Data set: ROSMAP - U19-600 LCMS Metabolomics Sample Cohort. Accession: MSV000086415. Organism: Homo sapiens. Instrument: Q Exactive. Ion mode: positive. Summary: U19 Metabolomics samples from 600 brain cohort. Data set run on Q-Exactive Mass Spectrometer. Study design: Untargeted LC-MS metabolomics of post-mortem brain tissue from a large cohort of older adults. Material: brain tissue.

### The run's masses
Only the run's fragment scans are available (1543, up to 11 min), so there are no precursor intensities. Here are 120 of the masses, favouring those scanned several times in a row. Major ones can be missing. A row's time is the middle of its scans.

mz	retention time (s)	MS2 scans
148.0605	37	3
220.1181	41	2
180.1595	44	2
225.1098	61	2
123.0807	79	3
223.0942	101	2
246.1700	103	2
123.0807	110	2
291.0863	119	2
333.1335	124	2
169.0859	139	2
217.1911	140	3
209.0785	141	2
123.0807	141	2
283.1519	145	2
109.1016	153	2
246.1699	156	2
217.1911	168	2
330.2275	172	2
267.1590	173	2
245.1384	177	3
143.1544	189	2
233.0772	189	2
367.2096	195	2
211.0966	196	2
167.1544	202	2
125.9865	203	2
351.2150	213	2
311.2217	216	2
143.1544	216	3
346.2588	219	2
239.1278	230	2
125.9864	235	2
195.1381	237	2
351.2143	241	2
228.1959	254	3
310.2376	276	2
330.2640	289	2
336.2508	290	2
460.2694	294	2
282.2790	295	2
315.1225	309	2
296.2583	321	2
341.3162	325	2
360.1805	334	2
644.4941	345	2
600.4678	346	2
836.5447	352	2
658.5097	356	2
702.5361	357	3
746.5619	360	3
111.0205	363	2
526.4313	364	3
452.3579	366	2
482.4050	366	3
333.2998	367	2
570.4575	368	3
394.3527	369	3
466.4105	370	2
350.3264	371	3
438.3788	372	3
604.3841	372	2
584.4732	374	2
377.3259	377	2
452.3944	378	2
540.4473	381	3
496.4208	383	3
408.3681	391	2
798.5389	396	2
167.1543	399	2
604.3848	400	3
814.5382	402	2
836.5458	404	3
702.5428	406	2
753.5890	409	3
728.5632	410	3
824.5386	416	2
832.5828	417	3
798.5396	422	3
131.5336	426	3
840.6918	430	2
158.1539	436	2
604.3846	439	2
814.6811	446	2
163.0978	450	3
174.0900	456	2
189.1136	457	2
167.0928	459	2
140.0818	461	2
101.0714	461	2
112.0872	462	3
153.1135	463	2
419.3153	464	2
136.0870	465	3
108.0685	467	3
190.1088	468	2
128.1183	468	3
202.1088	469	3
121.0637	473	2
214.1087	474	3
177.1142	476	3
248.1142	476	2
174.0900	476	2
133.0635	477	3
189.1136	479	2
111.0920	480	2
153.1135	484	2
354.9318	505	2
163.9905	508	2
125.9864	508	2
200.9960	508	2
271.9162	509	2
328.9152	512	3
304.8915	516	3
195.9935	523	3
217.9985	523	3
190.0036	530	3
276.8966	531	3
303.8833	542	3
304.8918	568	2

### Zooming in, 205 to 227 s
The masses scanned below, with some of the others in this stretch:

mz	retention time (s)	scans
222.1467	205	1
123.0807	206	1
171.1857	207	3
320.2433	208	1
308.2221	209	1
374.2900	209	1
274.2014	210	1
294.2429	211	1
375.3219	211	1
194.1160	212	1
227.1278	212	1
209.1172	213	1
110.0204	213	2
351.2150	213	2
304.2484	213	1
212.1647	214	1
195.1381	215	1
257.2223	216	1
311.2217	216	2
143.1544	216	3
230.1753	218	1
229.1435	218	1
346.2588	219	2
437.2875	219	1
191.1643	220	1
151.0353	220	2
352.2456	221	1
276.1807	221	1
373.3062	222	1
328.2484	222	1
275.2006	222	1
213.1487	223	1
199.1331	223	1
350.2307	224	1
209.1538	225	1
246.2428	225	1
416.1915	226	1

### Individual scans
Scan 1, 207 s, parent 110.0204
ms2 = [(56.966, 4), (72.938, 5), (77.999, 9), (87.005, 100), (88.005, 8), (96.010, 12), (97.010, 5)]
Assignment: Reads as inorganic or metal-containing ion. This scan alone may not settle the call.

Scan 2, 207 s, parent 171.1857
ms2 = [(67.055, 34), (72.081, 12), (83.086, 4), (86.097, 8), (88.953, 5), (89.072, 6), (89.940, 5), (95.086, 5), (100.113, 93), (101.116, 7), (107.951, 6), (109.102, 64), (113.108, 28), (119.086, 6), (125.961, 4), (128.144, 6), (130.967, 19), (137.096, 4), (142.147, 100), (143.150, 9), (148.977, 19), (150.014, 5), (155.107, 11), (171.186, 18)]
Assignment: Ion C10H23N2+, likely [M+H]+ of C10H22N2; structure open.
Annotated peaks: m/z 67.055 C5H7+ | m/z 72.081 C4H10N+ (C6H13N lost) | m/z 83.086 C6H11+ (C4H12N2 lost) | m/z 86.097 C5H12N+ (C5H11N lost) | m/z 100.113 C6H14N+ (C4H9N lost) | m/z 113.108 C6H13N2+ (C4H10 lost) | m/z 128.144 C8H18N+ (C2H5N lost) | m/z 171.186 precursor

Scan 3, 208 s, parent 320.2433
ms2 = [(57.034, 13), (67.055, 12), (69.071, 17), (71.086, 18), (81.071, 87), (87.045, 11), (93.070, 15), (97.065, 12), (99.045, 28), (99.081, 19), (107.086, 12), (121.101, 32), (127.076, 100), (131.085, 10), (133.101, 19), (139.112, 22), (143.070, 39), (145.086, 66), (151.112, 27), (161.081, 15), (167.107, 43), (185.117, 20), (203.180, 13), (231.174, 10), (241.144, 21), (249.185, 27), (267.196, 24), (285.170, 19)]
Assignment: A weak lead: FA 16:1;O3, C16H30O5, [M+NH4]+.
Annotated peaks: m/z 57.034 C3H5O+ | m/z 67.055 C5H7+ | m/z 69.071 C5H9+ | m/z 71.086 C5H11+ | m/z 81.071 C6H9+ | m/z 87.045 C4H7O2+ | m/z 93.070 C7H9+ | m/z 97.065 C6H9O+ | m/z 99.045 C5H7O2+ | m/z 99.081 C6H11O+ | m/z 107.086 C8H11+ | m/z 121.101 C9H13+ | m/z 127.076 C7H11O2+ | m/z 131.085 C10H11+ | m/z 133.101 C10H13+ | m/z 139.112 C9H15O+ | m/z 143.070 C7H11O3+ | m/z 145.086 C7H13O3+ (C9H21NO2 lost) | m/z 151.112 C10H15O+ | m/z 161.081 C7H13O4+ (C9H21NO lost) | m/z 167.107 C10H15O2+ | m/z 203.180 C15H23+ | m/z 231.174 C16H23O+ | m/z 249.185 C16H25O2+ | m/z 267.196 C16H27O3+ (2 H2O + NH3 lost)

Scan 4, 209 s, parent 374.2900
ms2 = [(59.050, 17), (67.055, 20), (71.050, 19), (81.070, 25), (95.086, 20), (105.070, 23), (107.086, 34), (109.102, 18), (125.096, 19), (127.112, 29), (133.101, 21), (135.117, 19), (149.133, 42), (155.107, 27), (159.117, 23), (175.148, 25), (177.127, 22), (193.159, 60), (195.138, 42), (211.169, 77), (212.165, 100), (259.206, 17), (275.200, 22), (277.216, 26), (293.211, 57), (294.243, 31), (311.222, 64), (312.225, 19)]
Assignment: Best ion formula, uncertain: C20H40NO5+.
Annotated peaks: m/z 59.050 C3H7O+ | m/z 67.055 C5H7+ | m/z 71.050 C4H7O+ | m/z 81.070 C6H9+ | m/z 95.086 C7H11+ | m/z 105.070 C8H9+ | m/z 107.086 C8H11+ | m/z 109.102 C8H13+ | m/z 125.096 C8H13O+ | m/z 127.112 C8H15O+ | m/z 133.101 C10H13+ | m/z 135.117 C10H15+ | m/z 149.133 C11H17+ | m/z 155.107 C9H15O2+ | m/z 159.117 C12H15+ | m/z 175.148 C13H19+ | m/z 177.127 C12H17O+ | m/z 193.159 C13H21O+ | m/z 195.138 C12H19O2+ | m/z 211.169 C13H23O2+ (C7H17NO3 lost) | m/z 212.165 C12H22NO2+ (C8H18O3 lost) | m/z 259.206 C18H27O+ | m/z 275.200 C18H27O2+ | m/z 277.216 C18H29O2+ | m/z 294.243 C18H32NO2+ | m/z 311.222 C18H31O4+

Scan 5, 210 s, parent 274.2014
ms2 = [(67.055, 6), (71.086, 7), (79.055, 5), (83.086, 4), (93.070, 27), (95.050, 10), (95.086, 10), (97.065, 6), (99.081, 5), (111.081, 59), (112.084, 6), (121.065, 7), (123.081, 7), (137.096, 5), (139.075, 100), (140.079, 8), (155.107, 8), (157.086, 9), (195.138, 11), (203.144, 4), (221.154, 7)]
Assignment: Ion C14H28NO4+, likely [M+NH4]+ of C14H24O4; structure open.
Annotated peaks: m/z 67.055 C5H7+ | m/z 71.086 C5H11+ | m/z 79.055 C6H7+ | m/z 83.086 C6H11+ (C8H17NO4 lost) | m/z 93.070 C7H9+ | m/z 95.050 C6H7O+ | m/z 95.086 C7H11+ (C7H17NO4 lost) | m/z 97.065 C6H9O+ (C8H19NO3 lost) | m/z 99.081 C6H11O+ (C8H17NO3 lost) | m/z 111.081 C7H11O+ (C7H17NO3 lost) | m/z 121.065 C8H9O+ | m/z 123.081 C8H11O+ | m/z 137.096 C9H13O+ | m/z 139.075 C8H11O2+ | m/z 155.107 C9H15O2+ (C5H13NO2 lost) | m/z 157.086 C8H13O3+ (C6H15NO lost) | m/z 195.138 C12H19O2+ | m/z 203.144 C14H19O+ | m/z 221.154 C14H21O2+ (2 H2O + NH3 lost)

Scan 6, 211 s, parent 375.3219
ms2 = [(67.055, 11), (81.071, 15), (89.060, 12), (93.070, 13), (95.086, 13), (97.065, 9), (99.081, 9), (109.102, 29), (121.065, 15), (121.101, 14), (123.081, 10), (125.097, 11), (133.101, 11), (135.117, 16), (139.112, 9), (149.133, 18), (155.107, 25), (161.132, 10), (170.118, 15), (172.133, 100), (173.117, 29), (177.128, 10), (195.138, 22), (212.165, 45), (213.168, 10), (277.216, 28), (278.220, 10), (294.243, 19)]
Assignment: Low-mass fragments fit 173.117 C9H17O3+, 172.133 C9H18NO2+, 170.118 C9H16NO2+, 155.107 C9H15O2+, 149.133 C11H17+, 139.112 C9H15O+, 135.117 C10H15+, 125.097 C8H13O+, 123.081 C8H11O+, 121.101 C9H13+, 121.065 C8H9O+, 109.102 C8H13+, 99.081 C6H11O+, 97.065 C6H9O+, 95.086 C7H11+, 93.070 C7H9+, 89.060 C4H9O2+, 81.071 C6H9+. Formula: undetermined. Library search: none.

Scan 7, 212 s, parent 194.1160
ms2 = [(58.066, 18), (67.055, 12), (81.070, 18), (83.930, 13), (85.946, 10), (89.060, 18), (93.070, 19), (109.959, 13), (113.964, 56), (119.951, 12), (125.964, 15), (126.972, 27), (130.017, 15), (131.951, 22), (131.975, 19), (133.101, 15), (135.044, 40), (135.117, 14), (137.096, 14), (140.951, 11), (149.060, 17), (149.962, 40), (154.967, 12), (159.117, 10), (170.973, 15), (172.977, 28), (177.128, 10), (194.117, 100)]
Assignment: Reads as inorganic or metal-containing ion. This scan alone may not settle the call.

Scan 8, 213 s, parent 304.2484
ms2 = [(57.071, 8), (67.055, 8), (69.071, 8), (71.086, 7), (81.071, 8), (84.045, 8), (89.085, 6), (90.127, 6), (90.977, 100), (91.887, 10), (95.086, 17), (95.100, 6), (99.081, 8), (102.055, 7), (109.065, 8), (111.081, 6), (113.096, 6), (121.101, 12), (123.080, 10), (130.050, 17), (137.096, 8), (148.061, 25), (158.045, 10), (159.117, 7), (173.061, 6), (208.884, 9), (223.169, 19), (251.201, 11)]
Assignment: Best ion formula, uncertain: C16H34NO4+. This scan alone may not settle the call.
Annotated peaks: m/z 57.071 C4H9+ | m/z 67.055 C5H7+ | m/z 69.071 C5H9+ | m/z 71.086 C5H11+ | m/z 81.071 C6H9+ | m/z 95.086 C7H11+ | m/z 99.081 C6H11O+ | m/z 109.065 C7H9O+ | m/z 111.081 C7H11O+ | m/z 113.096 C7H13O+ (C9H21NO3 lost) | m/z 121.101 C9H13+ | m/z 123.080 C8H11O+ | m/z 137.096 C9H13O+ | m/z 159.117 C12H15+ | m/z 223.169 C14H23O2+ | m/z 251.201 C16H27O2+ (2 H2O + NH3 lost)

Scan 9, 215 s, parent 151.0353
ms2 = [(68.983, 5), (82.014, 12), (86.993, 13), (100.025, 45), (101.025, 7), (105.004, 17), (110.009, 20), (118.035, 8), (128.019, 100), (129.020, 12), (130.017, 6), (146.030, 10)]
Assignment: Likely magnesium adduct ion: MgC5H7N2O2+.

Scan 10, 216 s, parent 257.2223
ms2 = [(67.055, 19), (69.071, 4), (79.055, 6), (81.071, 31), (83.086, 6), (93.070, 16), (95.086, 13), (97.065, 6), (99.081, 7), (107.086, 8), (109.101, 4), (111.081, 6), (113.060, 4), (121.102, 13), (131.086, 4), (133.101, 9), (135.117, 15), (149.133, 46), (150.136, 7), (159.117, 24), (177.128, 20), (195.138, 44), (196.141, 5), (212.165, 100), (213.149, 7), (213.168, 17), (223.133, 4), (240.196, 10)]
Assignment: Best ion formula, uncertain: C14H29N2O2+. Another ion of the same compound would help confirm this.
Annotated peaks: m/z 67.055 C5H7+ (C9H22N2O2 lost) | m/z 69.071 C5H9+ (C9H20N2O2 lost) | m/z 79.055 C6H7+ | m/z 81.071 C6H9+ (C8H20N2O2 lost) | m/z 83.086 C6H11+ (C8H18N2O2 lost) | m/z 93.070 C7H9+ | m/z 95.086 C7H11+ (C7H18N2O2 lost) | m/z 97.065 C6H9O+ (C8H20N2O lost) | m/z 99.081 C6H11O+ (C8H18N2O lost) | m/z 107.086 C8H11+ | m/z 109.101 C8H13+ (C6H16N2O2 lost) | m/z 111.081 C7H11O+ (C7H18N2O lost) | m/z 113.060 C6H9O2+ (C8H20N2 lost) | m/z 121.102 C9H13+ | m/z 131.086 C10H11+ | m/z 133.101 C10H13+ | m/z 135.117 C10H15+ | m/z 149.133 C11H17+ | m/z 212.165 C12H22NO2+ (C2H7N lost) | m/z 240.196 C14H26NO2+ (NH3 lost)

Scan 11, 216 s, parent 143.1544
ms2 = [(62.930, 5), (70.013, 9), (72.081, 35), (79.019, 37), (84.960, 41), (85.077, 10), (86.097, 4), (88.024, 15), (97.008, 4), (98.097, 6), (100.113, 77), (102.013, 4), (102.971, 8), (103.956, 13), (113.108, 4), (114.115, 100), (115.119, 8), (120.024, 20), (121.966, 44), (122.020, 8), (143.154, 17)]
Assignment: Ion C8H19N2+, likely [M+H]+ of C8H18N2; structure open.
Annotated peaks: m/z 72.081 C4H10N+ (C4H9N lost) | m/z 85.077 C4H9N2+ (C4H10 lost) | m/z 86.097 C5H12N+ (C3H7N lost) | m/z 98.097 C6H12N+ (C2H7N lost) | m/z 100.113 C6H14N+ (C2H5N lost) | m/z 113.108 C6H13N2+ (C2H6 lost) | m/z 143.154 precursor

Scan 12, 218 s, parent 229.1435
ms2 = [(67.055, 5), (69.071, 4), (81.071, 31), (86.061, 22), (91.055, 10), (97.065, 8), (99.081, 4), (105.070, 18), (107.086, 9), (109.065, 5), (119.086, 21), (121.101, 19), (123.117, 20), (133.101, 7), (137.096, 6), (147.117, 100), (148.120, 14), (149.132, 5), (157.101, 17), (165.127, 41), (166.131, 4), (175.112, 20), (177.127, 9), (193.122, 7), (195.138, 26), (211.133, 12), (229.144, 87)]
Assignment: Likely the lipid FA 12:2;O2 (C12H20O4, [M+H]+).
Annotated peaks: m/z 67.055 C5H7+ (C7H14O4 lost) | m/z 69.071 C5H9+ (C7H12O4 lost) | m/z 81.071 C6H9+ (C6H12O4 lost) | m/z 91.055 C7H7+ | m/z 97.065 C6H9O+ (C6H12O3 lost) | m/z 99.081 C6H11O+ (C6H10O3 lost) | m/z 105.070 C8H9+ | m/z 107.086 C8H11+ (C4H10O4 lost) | m/z 109.065 C7H9O+ (C5H12O3 lost) | m/z 119.086 C9H11+ | m/z 121.101 C9H13+ (C3H8O4 lost) | m/z 123.117 C9H15+ (C3H6O4 lost) | m/z 133.101 C10H13+ | m/z 137.096 C9H13O+ (C3H8O3 lost) | m/z 147.117 C11H15+ | m/z 149.132 C11H17+ (CH4O4 lost) | m/z 157.101 C12H13+ | m/z 165.127 C11H17O+ (CH2O2 + H2O lost) | m/z 175.112 C12H15O+ (3 H2O lost) | m/z 193.122 C12H17O2+ (2 H2O lost) | m/z 211.133 C12H19O3+ (H2O lost) | m/z 229.144 precursor

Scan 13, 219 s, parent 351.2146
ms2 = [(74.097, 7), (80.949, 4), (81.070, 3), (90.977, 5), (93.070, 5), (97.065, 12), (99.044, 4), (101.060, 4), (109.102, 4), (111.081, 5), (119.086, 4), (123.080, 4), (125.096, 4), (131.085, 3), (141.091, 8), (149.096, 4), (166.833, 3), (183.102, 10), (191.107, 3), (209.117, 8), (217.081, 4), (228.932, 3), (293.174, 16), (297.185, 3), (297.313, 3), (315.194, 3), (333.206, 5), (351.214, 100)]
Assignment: Ion C18H32NaO5+, likely [M+Na]+ of C18H32O5; structure open. Another ion of the same compound would help confirm this.
Annotated peaks: m/z 81.070 C6H9+ | m/z 93.070 C7H9+ | m/z 97.065 C6H9O+ | m/z 99.044 C5H7O2+ | m/z 101.060 C5H9O2+ | m/z 109.102 C8H13+ | m/z 111.081 C7H11O+ | m/z 119.086 C9H11+ | m/z 123.080 C8H11O+ | m/z 125.096 C8H13O+ | m/z 131.085 C10H11+ | m/z 141.091 C8H13O2+ | m/z 149.096 C10H13O+ | m/z 183.102 C10H15O3+ (C8H17NaO2 lost) | m/z 191.107 C12H15O2+ | m/z 209.117 C12H17O3+ | m/z 333.206 C18H30NaO4+ (H2O lost) | m/z 351.214 precursor

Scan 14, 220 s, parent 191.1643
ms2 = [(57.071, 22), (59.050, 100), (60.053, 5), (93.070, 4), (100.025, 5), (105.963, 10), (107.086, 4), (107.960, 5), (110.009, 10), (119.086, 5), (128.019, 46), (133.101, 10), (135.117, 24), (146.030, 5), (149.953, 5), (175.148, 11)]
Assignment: Ion C10H23O3+, likely [M+H]+ of C10H22O3; structure open. Class: Organooxygen compounds.
Annotated peaks: m/z 57.071 C4H9+ (C6H14O3 lost) | m/z 59.050 C3H7O+ (C7H16O2 lost) | m/z 93.070 C7H9+ | m/z 107.086 C8H11+
Structure candidates for C10H22O3 [M+H]+, most likely first: 1-(1-butoxypropan-2-yloxy)propan-2-ol, CCCCOCC(C)OCC(C)O (17%) | none of these (83%)

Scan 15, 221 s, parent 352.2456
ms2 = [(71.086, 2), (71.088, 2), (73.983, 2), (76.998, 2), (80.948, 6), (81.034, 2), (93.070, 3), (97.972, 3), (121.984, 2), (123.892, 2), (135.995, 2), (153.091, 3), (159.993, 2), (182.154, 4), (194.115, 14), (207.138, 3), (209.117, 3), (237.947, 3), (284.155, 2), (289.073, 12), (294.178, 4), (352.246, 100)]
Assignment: Best ion formula, uncertain: C18H35NNaO4+. Another ion of the same compound would help confirm this.

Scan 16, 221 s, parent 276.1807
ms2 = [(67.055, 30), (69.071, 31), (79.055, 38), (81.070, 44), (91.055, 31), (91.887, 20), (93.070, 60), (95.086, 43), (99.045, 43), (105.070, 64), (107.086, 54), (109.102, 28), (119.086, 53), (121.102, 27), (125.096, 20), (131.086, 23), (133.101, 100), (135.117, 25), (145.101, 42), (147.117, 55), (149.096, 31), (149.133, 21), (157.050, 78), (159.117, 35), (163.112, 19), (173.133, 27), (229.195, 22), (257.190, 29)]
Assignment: Best ion formula, uncertain: C13H26NO5+.
Annotated peaks: m/z 67.055 C5H7+ | m/z 69.071 C5H9+ | m/z 79.055 C6H7+ | m/z 81.070 C6H9+ (C7H17NO5 lost) | m/z 91.055 C7H7+ | m/z 93.070 C7H9+ | m/z 95.086 C7H11+ (C6H15NO5 lost) | m/z 99.045 C5H7O2+ (C8H19NO3 lost) | m/z 105.070 C8H9+ | m/z 107.086 C8H11+ | m/z 109.102 C8H13+ (C5H13NO5 lost) | m/z 119.086 C9H11+ | m/z 121.102 C9H13+ | m/z 125.096 C8H13O+ (C5H13NO4 lost) | m/z 131.086 C10H11+ | m/z 133.101 C10H13+ | m/z 135.117 C10H15+ | m/z 145.101 C11H13+ | m/z 147.117 C11H15+ | m/z 149.096 C10H13O+ | m/z 149.133 C11H17+ | m/z 159.117 C12H15+ | m/z 163.112 C11H15O+

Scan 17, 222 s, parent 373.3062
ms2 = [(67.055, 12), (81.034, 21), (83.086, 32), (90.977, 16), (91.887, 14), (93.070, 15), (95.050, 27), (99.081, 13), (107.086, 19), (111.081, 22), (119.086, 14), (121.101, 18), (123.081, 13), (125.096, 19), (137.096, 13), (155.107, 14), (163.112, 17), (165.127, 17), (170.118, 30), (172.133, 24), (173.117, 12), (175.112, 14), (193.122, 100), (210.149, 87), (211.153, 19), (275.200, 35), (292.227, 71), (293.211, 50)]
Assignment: Best ion formula, uncertain: C20H41N2O4+. Another ion of the same compound would help confirm this.
Annotated peaks: m/z 67.055 C5H7+ | m/z 81.034 C5H5O+ | m/z 83.086 C6H11+ | m/z 93.070 C7H9+ | m/z 95.050 C6H7O+ | m/z 99.081 C6H11O+ | m/z 107.086 C8H11+ | m/z 111.081 C7H11O+ | m/z 119.086 C9H11+ | m/z 121.101 C9H13+ | m/z 123.081 C8H11O+ | m/z 125.096 C8H13O+ | m/z 137.096 C9H13O+ | m/z 155.107 C9H15O2+ | m/z 163.112 C11H15O+ | m/z 165.127 C11H17O+ | m/z 170.118 C9H16NO2+ | m/z 172.133 C9H18NO2+ | m/z 173.117 C9H17O3+ | m/z 175.112 C12H15O+ | m/z 193.122 C12H17O2+

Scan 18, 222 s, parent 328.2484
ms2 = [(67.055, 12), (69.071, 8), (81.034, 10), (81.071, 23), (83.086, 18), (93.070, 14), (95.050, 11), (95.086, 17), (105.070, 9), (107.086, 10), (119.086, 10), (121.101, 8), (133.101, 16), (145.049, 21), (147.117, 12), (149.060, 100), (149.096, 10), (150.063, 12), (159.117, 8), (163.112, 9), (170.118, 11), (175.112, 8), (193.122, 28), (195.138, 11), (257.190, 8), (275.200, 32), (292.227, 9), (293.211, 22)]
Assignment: Best ion formula, uncertain: C18H34NO4+.
Annotated peaks: m/z 67.055 C5H7+ | m/z 69.071 C5H9+ | m/z 81.034 C5H5O+ | m/z 81.071 C6H9+ | m/z 83.086 C6H11+ | m/z 93.070 C7H9+ | m/z 95.050 C6H7O+ | m/z 95.086 C7H11+ | m/z 105.070 C8H9+ | m/z 107.086 C8H11+ | m/z 119.086 C9H11+ | m/z 121.101 C9H13+ | m/z 133.101 C10H13+ | m/z 145.049 C6H9O4+ (C12H25N lost) | m/z 147.117 C11H15+ | m/z 149.060 C9H9O2+ | m/z 149.096 C10H13O+ | m/z 159.117 C12H15+ | m/z 163.112 C11H15O+ | m/z 170.118 C9H16NO2+ (C9H18O2 lost) | m/z 175.112 C12H15O+ | m/z 195.138 C12H19O2+ (C6H15NO2 lost) | m/z 257.190 C18H25O+ | m/z 292.227 C18H30NO2+ (2 H2O lost)

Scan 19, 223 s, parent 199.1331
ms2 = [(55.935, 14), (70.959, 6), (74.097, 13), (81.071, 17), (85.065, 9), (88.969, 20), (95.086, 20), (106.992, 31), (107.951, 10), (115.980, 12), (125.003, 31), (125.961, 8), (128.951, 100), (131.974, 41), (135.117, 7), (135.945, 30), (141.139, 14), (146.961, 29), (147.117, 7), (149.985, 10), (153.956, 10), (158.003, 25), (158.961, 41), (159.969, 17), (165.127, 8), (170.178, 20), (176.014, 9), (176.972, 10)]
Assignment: Ion C11H19O3+, likely [M+H]+ of C11H18O3; structure open. Much of the strong signal is not assigned to this ion.

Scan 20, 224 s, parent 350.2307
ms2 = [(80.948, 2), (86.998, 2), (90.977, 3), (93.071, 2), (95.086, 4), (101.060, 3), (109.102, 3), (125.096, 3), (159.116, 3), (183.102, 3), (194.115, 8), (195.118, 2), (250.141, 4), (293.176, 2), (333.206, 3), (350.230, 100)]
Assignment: Composition C18H33NNaO4+; not identified further. This scan alone may not settle the call.
Annotated peaks: m/z 93.071 C7H9+ | m/z 95.086 C7H11+ | m/z 101.060 C5H9O2+ | m/z 109.102 C8H13+ | m/z 125.096 C8H13O+ | m/z 183.102 C10H15O3+ (C8H18NNaO lost) | m/z 194.115 C9H17NNaO2+ (C9H16O2 lost) | m/z 250.141 C12H21NNaO3+ (C6H12O lost) | m/z 350.230 precursor

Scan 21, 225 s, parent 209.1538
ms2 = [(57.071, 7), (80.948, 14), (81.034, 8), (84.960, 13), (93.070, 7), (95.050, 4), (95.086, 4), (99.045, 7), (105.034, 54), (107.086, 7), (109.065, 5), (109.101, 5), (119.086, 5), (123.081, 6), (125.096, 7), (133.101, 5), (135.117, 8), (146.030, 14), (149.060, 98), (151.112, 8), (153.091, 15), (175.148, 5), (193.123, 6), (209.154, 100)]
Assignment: Best ion formula, uncertain: C13H21O2+.

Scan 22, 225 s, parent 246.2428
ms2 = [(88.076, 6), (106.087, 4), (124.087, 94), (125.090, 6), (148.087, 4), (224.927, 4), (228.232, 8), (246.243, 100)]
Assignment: Composition C14H32NO2+; not identified further.

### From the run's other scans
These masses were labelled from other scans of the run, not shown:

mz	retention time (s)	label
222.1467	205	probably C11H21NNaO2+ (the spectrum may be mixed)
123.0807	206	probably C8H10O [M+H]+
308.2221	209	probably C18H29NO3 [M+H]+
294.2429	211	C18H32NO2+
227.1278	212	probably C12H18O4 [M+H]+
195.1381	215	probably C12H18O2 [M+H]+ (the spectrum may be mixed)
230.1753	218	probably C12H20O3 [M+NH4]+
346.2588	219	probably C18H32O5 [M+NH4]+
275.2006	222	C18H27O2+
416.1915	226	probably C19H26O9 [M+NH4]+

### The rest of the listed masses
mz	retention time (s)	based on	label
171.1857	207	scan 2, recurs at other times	probably C10H22N2 [M+H]+ (perhaps background, or a peak's tail)
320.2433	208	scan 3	tentatively FA 16:1;O3, C16H30O5 [M+NH4]+
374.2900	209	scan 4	tentatively C20H40NO5+
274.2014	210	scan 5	probably C14H24O4 [M+NH4]+
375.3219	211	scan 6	no label
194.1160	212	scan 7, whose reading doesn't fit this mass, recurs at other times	no label (perhaps background, or a peak's tail)
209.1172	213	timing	probably [M+H-H2O]+ of the molecule that gives 227.1278 (C12H18O4)
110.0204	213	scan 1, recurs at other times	probably an inorganic or metal-containing ion (perhaps background, or a peak's tail)
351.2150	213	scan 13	probably C18H32O5 [M+Na]+
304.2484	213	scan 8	tentatively C16H34NO4+
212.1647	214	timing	probably [M+NH4]+ of the molecule that gives 195.1381 (C12H18O2)
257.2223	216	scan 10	tentatively C14H29N2O2+
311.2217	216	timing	probably [M+H-H2O]+ of the molecule that gives 346.2588 (C18H32O5)
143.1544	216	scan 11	probably C8H18N2 [M+H]+
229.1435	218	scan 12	likely FA 12:2;O2, C12H20O4 [M+H]+
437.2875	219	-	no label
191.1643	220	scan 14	probably C10H22O3 [M+H]+
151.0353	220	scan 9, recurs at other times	probably a magnesium adduct ion (perhaps background, or a peak's tail)
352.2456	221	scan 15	tentatively C18H35NNaO4+
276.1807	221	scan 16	tentatively C13H26NO5+
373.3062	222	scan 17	tentatively C20H41N2O4+
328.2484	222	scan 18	tentatively C18H34NO4+
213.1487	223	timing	probably [M+H]+ of the molecule that gives 230.1753 (C12H20O3)
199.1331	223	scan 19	probably C11H18O3 [M+H]+ (the spectrum may be mixed)
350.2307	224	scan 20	probably C18H33NNaO4+
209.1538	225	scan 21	tentatively C13H21O2+
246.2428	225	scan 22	probably C14H32NO2+

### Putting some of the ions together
- At 212 s, 2 masses probably come from one molecule, C12H18O4: 227.1278 [M+H]+ and 209.1172 [M+H-H2O]+.
- At 215 s, 2 masses probably come from one molecule, C12H18O2: 195.1381 [M+H]+ and 212.1647 [M+NH4]+.
- At 218 s, 2 masses probably come from one molecule, C12H20O3: 230.1753 [M+NH4]+ and 213.1487 [M+H]+.
- At 219 s, 2 masses probably come from one molecule, C18H32O5: 346.2588 [M+NH4]+ and 311.2217 [M+H-H2O]+.